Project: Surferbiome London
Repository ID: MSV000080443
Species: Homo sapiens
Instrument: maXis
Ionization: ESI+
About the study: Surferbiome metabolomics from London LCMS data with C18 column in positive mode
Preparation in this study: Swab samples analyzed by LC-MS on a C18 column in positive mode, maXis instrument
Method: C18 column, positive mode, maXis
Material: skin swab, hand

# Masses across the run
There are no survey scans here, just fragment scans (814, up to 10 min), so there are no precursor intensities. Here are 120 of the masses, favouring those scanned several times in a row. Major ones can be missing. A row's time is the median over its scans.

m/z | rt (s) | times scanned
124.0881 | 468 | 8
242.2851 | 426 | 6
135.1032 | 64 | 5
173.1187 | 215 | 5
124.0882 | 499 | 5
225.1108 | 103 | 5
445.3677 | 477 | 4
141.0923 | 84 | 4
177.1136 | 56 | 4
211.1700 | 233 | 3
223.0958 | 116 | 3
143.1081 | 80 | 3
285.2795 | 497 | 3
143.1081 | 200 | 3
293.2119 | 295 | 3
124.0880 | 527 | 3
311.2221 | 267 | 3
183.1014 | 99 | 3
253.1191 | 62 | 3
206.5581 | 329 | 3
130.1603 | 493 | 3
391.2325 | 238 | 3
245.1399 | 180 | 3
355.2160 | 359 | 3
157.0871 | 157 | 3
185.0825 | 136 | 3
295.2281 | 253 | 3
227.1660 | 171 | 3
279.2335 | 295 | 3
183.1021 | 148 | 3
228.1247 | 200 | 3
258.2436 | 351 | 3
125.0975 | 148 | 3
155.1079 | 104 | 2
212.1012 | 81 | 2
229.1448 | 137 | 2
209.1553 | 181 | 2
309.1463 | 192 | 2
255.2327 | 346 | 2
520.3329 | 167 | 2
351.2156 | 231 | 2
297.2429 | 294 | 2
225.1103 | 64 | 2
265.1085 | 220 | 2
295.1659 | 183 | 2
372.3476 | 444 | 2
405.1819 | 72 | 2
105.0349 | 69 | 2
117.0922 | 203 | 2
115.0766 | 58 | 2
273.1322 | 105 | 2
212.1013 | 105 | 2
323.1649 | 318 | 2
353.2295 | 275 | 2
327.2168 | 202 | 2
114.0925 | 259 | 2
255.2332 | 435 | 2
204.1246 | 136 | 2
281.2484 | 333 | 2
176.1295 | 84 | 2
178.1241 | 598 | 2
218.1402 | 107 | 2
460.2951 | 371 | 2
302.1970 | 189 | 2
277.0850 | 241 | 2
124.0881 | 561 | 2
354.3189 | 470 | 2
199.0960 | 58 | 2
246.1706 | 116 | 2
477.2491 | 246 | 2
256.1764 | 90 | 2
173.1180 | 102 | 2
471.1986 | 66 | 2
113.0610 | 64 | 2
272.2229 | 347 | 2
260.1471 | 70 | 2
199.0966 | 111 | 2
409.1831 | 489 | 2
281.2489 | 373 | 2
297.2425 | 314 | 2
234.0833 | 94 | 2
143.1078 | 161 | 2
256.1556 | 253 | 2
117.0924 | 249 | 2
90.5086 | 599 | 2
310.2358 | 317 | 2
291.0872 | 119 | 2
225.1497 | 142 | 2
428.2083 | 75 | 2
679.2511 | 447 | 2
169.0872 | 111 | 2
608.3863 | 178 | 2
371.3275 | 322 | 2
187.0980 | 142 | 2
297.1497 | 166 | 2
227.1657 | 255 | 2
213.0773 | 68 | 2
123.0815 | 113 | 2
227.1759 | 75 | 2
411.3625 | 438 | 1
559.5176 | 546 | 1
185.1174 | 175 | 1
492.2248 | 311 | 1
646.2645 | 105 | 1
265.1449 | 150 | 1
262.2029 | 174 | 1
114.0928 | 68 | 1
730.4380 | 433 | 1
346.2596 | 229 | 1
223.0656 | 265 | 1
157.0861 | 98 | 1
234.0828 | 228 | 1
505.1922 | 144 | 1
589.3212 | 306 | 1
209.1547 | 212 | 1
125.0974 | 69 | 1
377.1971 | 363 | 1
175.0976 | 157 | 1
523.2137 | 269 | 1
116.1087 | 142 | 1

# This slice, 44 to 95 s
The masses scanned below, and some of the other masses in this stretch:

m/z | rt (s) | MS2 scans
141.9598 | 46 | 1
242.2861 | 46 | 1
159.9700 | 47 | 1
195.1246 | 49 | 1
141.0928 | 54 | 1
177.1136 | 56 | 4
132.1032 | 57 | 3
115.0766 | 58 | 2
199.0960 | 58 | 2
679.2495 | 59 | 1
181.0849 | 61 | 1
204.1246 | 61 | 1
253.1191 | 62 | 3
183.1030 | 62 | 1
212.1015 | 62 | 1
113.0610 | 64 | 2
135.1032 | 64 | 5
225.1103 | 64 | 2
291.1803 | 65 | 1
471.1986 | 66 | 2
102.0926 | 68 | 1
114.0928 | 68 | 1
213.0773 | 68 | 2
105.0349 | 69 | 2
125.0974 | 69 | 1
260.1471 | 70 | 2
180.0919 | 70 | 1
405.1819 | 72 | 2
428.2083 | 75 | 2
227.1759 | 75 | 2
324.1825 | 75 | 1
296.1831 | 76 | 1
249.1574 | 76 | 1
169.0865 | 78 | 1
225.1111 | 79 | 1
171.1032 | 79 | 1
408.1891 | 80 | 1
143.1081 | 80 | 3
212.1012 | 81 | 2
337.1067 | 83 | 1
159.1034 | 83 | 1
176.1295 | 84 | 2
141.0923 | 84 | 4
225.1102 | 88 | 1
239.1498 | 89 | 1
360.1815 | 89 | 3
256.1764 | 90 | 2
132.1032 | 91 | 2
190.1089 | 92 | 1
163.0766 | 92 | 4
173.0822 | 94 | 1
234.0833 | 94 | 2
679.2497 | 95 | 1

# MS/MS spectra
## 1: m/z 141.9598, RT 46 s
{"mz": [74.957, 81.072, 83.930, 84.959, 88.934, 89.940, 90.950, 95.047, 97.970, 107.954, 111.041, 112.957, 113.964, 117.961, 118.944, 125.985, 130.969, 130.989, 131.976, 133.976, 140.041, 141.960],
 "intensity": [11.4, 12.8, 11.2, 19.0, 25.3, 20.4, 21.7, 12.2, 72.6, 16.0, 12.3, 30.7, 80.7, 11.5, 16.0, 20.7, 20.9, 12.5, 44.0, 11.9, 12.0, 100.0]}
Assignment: Likely inorganic or metal-containing ion. A better scan would help confirm this. Estimated probability 0.74.

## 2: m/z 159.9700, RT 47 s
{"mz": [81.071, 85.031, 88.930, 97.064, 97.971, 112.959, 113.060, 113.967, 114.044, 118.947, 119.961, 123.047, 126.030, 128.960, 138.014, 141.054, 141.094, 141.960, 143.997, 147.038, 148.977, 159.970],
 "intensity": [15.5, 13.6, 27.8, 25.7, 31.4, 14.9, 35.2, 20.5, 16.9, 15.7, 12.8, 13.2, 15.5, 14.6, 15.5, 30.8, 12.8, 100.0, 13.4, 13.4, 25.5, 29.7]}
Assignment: Best ion formula, uncertain: C4H2NO4S+. This spectrum alone may not be enough to confirm it. Some main peaks are unassigned, so the spectrum may be mixed.

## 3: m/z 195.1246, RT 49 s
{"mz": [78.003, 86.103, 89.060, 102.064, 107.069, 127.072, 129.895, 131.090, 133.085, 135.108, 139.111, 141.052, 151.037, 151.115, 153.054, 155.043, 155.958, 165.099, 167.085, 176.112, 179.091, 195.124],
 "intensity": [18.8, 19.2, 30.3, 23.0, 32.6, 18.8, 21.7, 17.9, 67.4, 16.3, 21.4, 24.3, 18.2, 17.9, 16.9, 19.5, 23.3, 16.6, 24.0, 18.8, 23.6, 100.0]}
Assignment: Low-mass fragments fit 89.060 C4H9O2+.

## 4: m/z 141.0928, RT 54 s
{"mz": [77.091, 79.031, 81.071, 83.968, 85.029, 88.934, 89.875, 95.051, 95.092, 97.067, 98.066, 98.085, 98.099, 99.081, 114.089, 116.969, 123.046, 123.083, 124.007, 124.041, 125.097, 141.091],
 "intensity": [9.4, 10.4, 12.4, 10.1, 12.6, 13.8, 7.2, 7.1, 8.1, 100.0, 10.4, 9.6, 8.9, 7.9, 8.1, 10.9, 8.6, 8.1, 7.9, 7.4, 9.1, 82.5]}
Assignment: Precursor loses C4H8 to 85.029, C2H4O2 to 81.071.

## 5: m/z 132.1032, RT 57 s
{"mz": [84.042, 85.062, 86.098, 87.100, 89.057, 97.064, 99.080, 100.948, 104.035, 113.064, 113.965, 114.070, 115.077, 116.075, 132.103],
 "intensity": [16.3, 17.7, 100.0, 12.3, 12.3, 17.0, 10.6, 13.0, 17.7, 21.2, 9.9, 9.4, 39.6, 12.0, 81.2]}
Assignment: Precursor loses NH3 to 115.077, CH2O2 to 86.098.

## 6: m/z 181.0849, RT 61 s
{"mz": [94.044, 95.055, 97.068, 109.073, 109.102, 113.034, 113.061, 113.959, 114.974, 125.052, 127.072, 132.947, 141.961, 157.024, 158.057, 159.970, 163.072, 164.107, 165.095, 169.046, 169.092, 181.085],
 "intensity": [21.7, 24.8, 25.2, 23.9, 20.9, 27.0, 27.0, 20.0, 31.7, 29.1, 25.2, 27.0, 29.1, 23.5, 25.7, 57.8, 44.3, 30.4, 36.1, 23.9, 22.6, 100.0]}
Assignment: Precursor loses H2O to 163.072. Low-mass fragments fit 113.034 C4H5N2O2+, 109.102 C8H13+.

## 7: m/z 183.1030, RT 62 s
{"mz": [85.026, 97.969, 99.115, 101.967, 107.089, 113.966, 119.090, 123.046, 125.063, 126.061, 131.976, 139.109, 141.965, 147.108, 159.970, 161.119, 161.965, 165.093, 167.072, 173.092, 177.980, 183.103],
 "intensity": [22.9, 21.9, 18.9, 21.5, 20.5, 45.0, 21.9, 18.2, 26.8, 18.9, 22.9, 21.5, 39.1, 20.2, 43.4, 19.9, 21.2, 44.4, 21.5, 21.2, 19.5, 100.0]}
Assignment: Not annotated.

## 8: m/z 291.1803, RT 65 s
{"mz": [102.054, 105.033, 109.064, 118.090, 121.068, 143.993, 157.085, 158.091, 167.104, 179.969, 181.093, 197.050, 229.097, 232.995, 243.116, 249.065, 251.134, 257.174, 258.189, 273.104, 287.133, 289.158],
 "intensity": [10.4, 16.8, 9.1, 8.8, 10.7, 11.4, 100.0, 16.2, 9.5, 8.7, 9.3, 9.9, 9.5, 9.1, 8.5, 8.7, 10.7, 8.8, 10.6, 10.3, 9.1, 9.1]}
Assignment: Best ion formula, uncertain: C14H27O6+. Estimated probability 0.54.
Assigned peaks: 157.085 C8H13O3+; 109.064 C7H9O+; 105.033 C7H5O+

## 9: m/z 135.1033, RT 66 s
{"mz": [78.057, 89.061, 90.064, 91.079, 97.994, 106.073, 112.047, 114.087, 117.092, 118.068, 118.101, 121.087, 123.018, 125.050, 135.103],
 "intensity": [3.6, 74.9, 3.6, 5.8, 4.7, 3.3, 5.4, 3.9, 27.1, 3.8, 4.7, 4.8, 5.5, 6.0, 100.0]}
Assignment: Precursor loses H2O to 117.092, C2H6O to 89.061.

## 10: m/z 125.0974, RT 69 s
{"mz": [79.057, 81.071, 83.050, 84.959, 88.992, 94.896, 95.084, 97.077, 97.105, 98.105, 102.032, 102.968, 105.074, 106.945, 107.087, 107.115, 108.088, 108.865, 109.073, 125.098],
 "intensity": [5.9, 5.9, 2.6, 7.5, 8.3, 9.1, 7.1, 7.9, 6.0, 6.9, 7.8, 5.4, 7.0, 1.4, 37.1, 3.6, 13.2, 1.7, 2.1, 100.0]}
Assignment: Precursor loses H2O to 107.087. Low-mass fragments fit 83.050 C5H7O+, 81.071 C6H9+.

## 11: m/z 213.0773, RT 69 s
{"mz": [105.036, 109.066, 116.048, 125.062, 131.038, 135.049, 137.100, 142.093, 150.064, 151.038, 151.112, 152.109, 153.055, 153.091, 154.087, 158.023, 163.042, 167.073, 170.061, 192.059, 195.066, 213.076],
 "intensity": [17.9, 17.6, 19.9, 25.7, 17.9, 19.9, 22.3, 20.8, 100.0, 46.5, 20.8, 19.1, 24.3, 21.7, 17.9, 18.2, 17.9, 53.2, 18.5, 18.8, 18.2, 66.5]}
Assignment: Best ion formula, uncertain: C10H13O5+. A better scan would help confirm this. Some main peaks are unassigned, so the spectrum may be mixed.

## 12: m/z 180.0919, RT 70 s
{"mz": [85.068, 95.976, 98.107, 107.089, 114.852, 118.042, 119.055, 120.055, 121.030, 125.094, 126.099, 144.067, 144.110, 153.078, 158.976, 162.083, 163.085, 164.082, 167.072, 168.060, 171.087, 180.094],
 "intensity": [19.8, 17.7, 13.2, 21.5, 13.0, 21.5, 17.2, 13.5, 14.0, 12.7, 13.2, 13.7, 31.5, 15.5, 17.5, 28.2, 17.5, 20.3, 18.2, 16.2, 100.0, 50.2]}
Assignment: Unknown.

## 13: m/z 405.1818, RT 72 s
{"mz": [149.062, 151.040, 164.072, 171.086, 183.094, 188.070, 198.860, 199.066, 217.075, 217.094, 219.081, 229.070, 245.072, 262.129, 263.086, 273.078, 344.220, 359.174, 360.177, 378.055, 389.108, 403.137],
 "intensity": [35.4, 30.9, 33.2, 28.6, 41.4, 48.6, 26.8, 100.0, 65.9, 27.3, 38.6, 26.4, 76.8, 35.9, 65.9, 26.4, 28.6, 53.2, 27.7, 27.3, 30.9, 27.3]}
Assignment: Precursor loses CH2O2 to 359.174. Low-mass fragments fit 171.086 C6H11N4O2+. Tentative formulas, best first: C21H26FN2O5+, score 0.26.

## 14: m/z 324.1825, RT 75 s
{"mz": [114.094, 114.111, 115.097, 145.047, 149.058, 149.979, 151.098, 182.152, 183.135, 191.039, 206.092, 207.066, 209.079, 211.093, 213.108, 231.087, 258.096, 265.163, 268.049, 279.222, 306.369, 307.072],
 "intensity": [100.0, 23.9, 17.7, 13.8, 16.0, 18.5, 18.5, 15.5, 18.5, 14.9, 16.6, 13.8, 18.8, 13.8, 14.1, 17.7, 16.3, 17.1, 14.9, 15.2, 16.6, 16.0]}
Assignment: Best ion formula, uncertain: C17H26NO5+. A better scan would help confirm this. Some main peaks are unassigned, so the spectrum may be mixed.

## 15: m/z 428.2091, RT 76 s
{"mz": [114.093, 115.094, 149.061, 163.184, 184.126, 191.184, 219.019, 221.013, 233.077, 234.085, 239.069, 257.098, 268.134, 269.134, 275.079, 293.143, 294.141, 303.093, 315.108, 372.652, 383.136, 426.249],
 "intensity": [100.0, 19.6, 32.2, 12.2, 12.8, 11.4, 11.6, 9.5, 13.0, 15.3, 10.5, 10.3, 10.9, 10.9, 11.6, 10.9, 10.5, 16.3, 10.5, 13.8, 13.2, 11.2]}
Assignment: Best ion formula, uncertain: C24H30NO6+. A better scan would help confirm this.

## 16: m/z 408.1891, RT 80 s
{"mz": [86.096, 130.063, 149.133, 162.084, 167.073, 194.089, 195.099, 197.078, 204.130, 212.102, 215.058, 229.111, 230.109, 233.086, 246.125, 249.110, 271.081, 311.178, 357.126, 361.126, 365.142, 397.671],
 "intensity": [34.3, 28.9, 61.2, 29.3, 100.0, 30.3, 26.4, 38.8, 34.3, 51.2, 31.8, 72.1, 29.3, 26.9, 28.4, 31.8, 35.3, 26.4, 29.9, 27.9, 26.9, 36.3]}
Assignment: Low-mass fragments fit 149.133 C11H17+, 86.096 C5H12N+.

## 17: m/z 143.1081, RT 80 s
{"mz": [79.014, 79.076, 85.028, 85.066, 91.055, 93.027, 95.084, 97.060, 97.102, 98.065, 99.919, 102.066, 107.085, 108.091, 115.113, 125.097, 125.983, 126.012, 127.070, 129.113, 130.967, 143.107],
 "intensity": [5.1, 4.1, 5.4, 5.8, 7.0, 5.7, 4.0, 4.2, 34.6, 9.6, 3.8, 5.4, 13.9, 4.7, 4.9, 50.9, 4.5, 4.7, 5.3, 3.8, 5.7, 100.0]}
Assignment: Precursor loses H2O to 125.097, CH2O2 to 97.102.

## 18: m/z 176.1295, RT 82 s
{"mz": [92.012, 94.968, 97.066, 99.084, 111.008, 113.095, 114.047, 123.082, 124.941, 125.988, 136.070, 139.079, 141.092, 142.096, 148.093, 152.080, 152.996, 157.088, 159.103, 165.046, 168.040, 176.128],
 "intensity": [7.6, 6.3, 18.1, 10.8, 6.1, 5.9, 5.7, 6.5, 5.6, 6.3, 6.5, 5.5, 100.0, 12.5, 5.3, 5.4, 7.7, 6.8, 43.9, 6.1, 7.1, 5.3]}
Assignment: Best ion formula, uncertain: C8H18NO3+. A better scan would help confirm this.

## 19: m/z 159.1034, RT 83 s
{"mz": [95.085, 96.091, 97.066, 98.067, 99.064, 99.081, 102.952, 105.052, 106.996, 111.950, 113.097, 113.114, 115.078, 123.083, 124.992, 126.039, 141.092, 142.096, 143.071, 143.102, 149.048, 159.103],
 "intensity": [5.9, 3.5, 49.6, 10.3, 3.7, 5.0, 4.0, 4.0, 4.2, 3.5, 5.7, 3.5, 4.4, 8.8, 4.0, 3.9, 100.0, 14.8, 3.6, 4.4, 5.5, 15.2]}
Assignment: Precursor loses H2O to 141.092.

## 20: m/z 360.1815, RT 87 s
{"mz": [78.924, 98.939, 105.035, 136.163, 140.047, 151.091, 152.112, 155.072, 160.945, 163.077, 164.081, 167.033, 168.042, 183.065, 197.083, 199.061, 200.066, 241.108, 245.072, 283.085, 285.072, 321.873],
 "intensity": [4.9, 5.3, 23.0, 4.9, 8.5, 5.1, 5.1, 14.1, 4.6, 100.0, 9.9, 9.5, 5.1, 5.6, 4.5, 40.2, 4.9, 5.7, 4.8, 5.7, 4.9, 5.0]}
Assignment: Best ion formula, uncertain: C20H26NO5+. Some main peaks are unassigned, so the spectrum may be mixed.

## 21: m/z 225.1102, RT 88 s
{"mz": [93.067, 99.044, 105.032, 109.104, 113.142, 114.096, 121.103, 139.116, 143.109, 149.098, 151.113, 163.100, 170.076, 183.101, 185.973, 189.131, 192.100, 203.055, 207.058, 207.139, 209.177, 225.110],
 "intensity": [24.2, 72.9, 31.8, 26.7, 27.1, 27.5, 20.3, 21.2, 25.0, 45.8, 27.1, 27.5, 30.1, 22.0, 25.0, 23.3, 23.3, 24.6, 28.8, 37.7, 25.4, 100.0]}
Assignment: Best ion formula, uncertain: C10H18NaO4+. This spectrum alone may not be enough to confirm it. Some main peaks are unassigned, so the spectrum may be mixed.

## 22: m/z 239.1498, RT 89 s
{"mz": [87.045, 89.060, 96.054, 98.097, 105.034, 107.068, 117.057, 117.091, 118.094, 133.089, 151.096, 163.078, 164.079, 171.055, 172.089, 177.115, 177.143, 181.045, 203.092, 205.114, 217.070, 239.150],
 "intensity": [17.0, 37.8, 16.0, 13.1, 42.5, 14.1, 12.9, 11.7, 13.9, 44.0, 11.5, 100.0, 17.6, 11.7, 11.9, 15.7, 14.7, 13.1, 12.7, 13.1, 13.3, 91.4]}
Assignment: Low-mass fragments fit 117.091 C6H13O2+, 98.097 C6H12N+, 89.060 C4H9O2+.

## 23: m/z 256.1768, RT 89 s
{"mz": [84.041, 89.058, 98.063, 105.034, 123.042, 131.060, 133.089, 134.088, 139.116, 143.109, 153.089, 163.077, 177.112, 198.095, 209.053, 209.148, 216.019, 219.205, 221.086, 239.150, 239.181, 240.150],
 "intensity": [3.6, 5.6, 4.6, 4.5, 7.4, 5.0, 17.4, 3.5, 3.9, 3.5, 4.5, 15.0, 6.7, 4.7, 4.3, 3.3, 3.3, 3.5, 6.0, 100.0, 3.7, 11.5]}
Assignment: No confident match or formula.

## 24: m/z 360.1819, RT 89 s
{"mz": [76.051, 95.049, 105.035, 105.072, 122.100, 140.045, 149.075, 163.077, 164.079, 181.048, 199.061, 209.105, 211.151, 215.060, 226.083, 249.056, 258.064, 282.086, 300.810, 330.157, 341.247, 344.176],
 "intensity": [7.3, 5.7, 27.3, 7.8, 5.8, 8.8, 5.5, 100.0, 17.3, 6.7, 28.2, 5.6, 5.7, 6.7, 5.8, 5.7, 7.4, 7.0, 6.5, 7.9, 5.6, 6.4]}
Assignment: Best ion formula, uncertain: C20H26NO5+.

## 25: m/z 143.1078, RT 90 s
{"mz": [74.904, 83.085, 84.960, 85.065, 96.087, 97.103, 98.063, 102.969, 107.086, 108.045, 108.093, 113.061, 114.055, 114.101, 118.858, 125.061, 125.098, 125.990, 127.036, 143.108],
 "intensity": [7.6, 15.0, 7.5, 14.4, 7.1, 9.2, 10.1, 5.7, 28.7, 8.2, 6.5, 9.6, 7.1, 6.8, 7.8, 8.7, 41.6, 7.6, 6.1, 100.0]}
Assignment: Precursor loses 2 H2O to 107.086. Low-mass fragments fit 85.065 C5H9O+, 83.085 C6H11+.

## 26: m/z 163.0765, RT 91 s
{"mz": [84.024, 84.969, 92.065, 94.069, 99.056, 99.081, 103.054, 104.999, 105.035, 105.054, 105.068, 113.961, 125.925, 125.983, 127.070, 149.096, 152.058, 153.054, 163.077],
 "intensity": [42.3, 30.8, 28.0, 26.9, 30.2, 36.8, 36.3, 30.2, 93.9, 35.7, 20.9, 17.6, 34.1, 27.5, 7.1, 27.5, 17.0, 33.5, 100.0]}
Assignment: Precursor loses C2H4O2 to 103.054. Low-mass fragments fit 103.054 C8H7+.

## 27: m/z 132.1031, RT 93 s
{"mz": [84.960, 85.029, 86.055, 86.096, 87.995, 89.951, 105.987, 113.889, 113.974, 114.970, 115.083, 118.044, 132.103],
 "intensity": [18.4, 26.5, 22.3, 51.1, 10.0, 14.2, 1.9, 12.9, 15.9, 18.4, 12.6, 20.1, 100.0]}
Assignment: Precursor loses CH2O2 to 86.096. Low-mass fragments fit 86.096 C5H12N+.

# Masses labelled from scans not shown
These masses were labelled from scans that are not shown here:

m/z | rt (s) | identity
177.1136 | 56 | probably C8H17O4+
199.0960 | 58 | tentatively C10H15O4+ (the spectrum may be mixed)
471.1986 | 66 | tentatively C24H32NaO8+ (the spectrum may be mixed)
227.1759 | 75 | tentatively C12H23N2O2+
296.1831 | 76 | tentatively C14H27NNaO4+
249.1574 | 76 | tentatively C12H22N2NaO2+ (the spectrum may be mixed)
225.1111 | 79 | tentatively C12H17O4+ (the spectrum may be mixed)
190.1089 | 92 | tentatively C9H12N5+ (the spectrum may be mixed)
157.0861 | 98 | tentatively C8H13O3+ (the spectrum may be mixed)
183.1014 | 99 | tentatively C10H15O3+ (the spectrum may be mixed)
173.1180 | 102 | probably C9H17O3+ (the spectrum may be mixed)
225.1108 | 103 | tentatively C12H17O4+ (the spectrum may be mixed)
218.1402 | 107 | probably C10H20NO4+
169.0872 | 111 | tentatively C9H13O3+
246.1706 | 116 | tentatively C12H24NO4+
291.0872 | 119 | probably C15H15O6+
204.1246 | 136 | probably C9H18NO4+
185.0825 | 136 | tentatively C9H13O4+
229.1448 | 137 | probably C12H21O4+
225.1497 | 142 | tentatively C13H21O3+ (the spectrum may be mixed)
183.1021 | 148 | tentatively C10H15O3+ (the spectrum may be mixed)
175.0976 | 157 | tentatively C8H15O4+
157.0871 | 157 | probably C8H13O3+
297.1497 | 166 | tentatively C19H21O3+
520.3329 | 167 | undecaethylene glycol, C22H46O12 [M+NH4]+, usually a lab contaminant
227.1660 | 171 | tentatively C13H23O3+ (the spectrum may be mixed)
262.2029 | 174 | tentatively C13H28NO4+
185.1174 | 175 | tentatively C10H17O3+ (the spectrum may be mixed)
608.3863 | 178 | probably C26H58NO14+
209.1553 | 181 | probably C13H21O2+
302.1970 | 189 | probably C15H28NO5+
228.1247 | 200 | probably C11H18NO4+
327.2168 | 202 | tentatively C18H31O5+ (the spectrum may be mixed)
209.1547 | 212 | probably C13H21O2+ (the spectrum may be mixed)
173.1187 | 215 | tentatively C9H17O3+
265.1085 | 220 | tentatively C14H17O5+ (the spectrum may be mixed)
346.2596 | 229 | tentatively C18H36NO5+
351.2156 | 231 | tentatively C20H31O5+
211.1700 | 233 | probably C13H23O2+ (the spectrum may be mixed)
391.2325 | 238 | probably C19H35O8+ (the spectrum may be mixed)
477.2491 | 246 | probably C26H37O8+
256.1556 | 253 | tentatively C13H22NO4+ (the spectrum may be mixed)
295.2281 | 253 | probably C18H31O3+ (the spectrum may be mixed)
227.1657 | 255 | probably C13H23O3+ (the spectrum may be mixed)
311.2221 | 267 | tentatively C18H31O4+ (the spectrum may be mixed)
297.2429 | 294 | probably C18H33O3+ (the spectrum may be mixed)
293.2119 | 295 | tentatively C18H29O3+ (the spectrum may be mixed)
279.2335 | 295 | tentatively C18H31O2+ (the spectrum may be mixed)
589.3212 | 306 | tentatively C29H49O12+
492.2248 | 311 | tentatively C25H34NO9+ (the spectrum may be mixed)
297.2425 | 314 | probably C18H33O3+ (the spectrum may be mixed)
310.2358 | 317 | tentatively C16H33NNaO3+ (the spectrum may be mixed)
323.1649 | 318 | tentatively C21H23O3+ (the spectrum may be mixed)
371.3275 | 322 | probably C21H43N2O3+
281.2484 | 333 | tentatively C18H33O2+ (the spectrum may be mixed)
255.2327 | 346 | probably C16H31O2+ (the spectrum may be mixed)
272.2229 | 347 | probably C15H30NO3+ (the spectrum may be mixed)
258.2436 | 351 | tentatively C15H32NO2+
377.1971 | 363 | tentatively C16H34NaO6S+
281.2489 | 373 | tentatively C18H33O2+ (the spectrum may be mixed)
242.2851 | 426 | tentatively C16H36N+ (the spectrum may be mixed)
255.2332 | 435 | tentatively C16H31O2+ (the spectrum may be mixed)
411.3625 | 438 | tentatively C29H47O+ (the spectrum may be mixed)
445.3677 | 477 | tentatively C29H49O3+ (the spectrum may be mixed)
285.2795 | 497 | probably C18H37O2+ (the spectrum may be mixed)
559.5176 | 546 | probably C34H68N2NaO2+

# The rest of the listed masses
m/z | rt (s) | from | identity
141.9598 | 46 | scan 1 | probably an inorganic or metal-containing ion
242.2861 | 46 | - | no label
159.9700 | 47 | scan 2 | tentatively C4H2NO4S+ (the spectrum may be mixed)
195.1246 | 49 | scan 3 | no label
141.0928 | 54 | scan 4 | no label
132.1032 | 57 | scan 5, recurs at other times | no label (perhaps background, or a peak's tail)
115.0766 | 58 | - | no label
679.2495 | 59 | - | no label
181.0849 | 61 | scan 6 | no label
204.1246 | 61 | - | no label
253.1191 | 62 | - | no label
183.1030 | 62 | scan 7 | no label
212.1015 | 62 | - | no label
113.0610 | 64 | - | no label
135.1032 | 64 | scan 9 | no label
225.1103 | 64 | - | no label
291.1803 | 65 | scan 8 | tentatively C14H27O6+
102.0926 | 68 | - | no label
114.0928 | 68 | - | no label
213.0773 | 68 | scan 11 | tentatively C10H13O5+ (the spectrum may be mixed)
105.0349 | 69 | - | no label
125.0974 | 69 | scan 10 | no label
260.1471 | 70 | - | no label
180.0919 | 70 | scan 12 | no label
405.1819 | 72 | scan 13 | no label
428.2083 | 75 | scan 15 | tentatively C24H30NO6+
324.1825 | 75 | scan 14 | tentatively C17H26NO5+ (the spectrum may be mixed)
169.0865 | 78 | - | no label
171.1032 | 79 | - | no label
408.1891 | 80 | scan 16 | no label
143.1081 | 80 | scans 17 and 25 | no label
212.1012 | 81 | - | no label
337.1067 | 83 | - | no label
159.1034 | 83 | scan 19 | no label
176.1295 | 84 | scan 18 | tentatively C8H18NO3+
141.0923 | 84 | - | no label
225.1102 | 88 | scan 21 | tentatively C10H18NaO4+ (the spectrum may be mixed)
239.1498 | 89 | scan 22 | no label
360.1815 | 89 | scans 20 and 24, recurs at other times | tentatively C20H26NO5+ (the spectrum may be mixed) (perhaps background, or a peak's tail)
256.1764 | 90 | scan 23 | no label
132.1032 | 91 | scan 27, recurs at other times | no label (perhaps background, or a peak's tail)
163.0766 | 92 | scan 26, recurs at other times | no label (perhaps background, or a peak's tail)
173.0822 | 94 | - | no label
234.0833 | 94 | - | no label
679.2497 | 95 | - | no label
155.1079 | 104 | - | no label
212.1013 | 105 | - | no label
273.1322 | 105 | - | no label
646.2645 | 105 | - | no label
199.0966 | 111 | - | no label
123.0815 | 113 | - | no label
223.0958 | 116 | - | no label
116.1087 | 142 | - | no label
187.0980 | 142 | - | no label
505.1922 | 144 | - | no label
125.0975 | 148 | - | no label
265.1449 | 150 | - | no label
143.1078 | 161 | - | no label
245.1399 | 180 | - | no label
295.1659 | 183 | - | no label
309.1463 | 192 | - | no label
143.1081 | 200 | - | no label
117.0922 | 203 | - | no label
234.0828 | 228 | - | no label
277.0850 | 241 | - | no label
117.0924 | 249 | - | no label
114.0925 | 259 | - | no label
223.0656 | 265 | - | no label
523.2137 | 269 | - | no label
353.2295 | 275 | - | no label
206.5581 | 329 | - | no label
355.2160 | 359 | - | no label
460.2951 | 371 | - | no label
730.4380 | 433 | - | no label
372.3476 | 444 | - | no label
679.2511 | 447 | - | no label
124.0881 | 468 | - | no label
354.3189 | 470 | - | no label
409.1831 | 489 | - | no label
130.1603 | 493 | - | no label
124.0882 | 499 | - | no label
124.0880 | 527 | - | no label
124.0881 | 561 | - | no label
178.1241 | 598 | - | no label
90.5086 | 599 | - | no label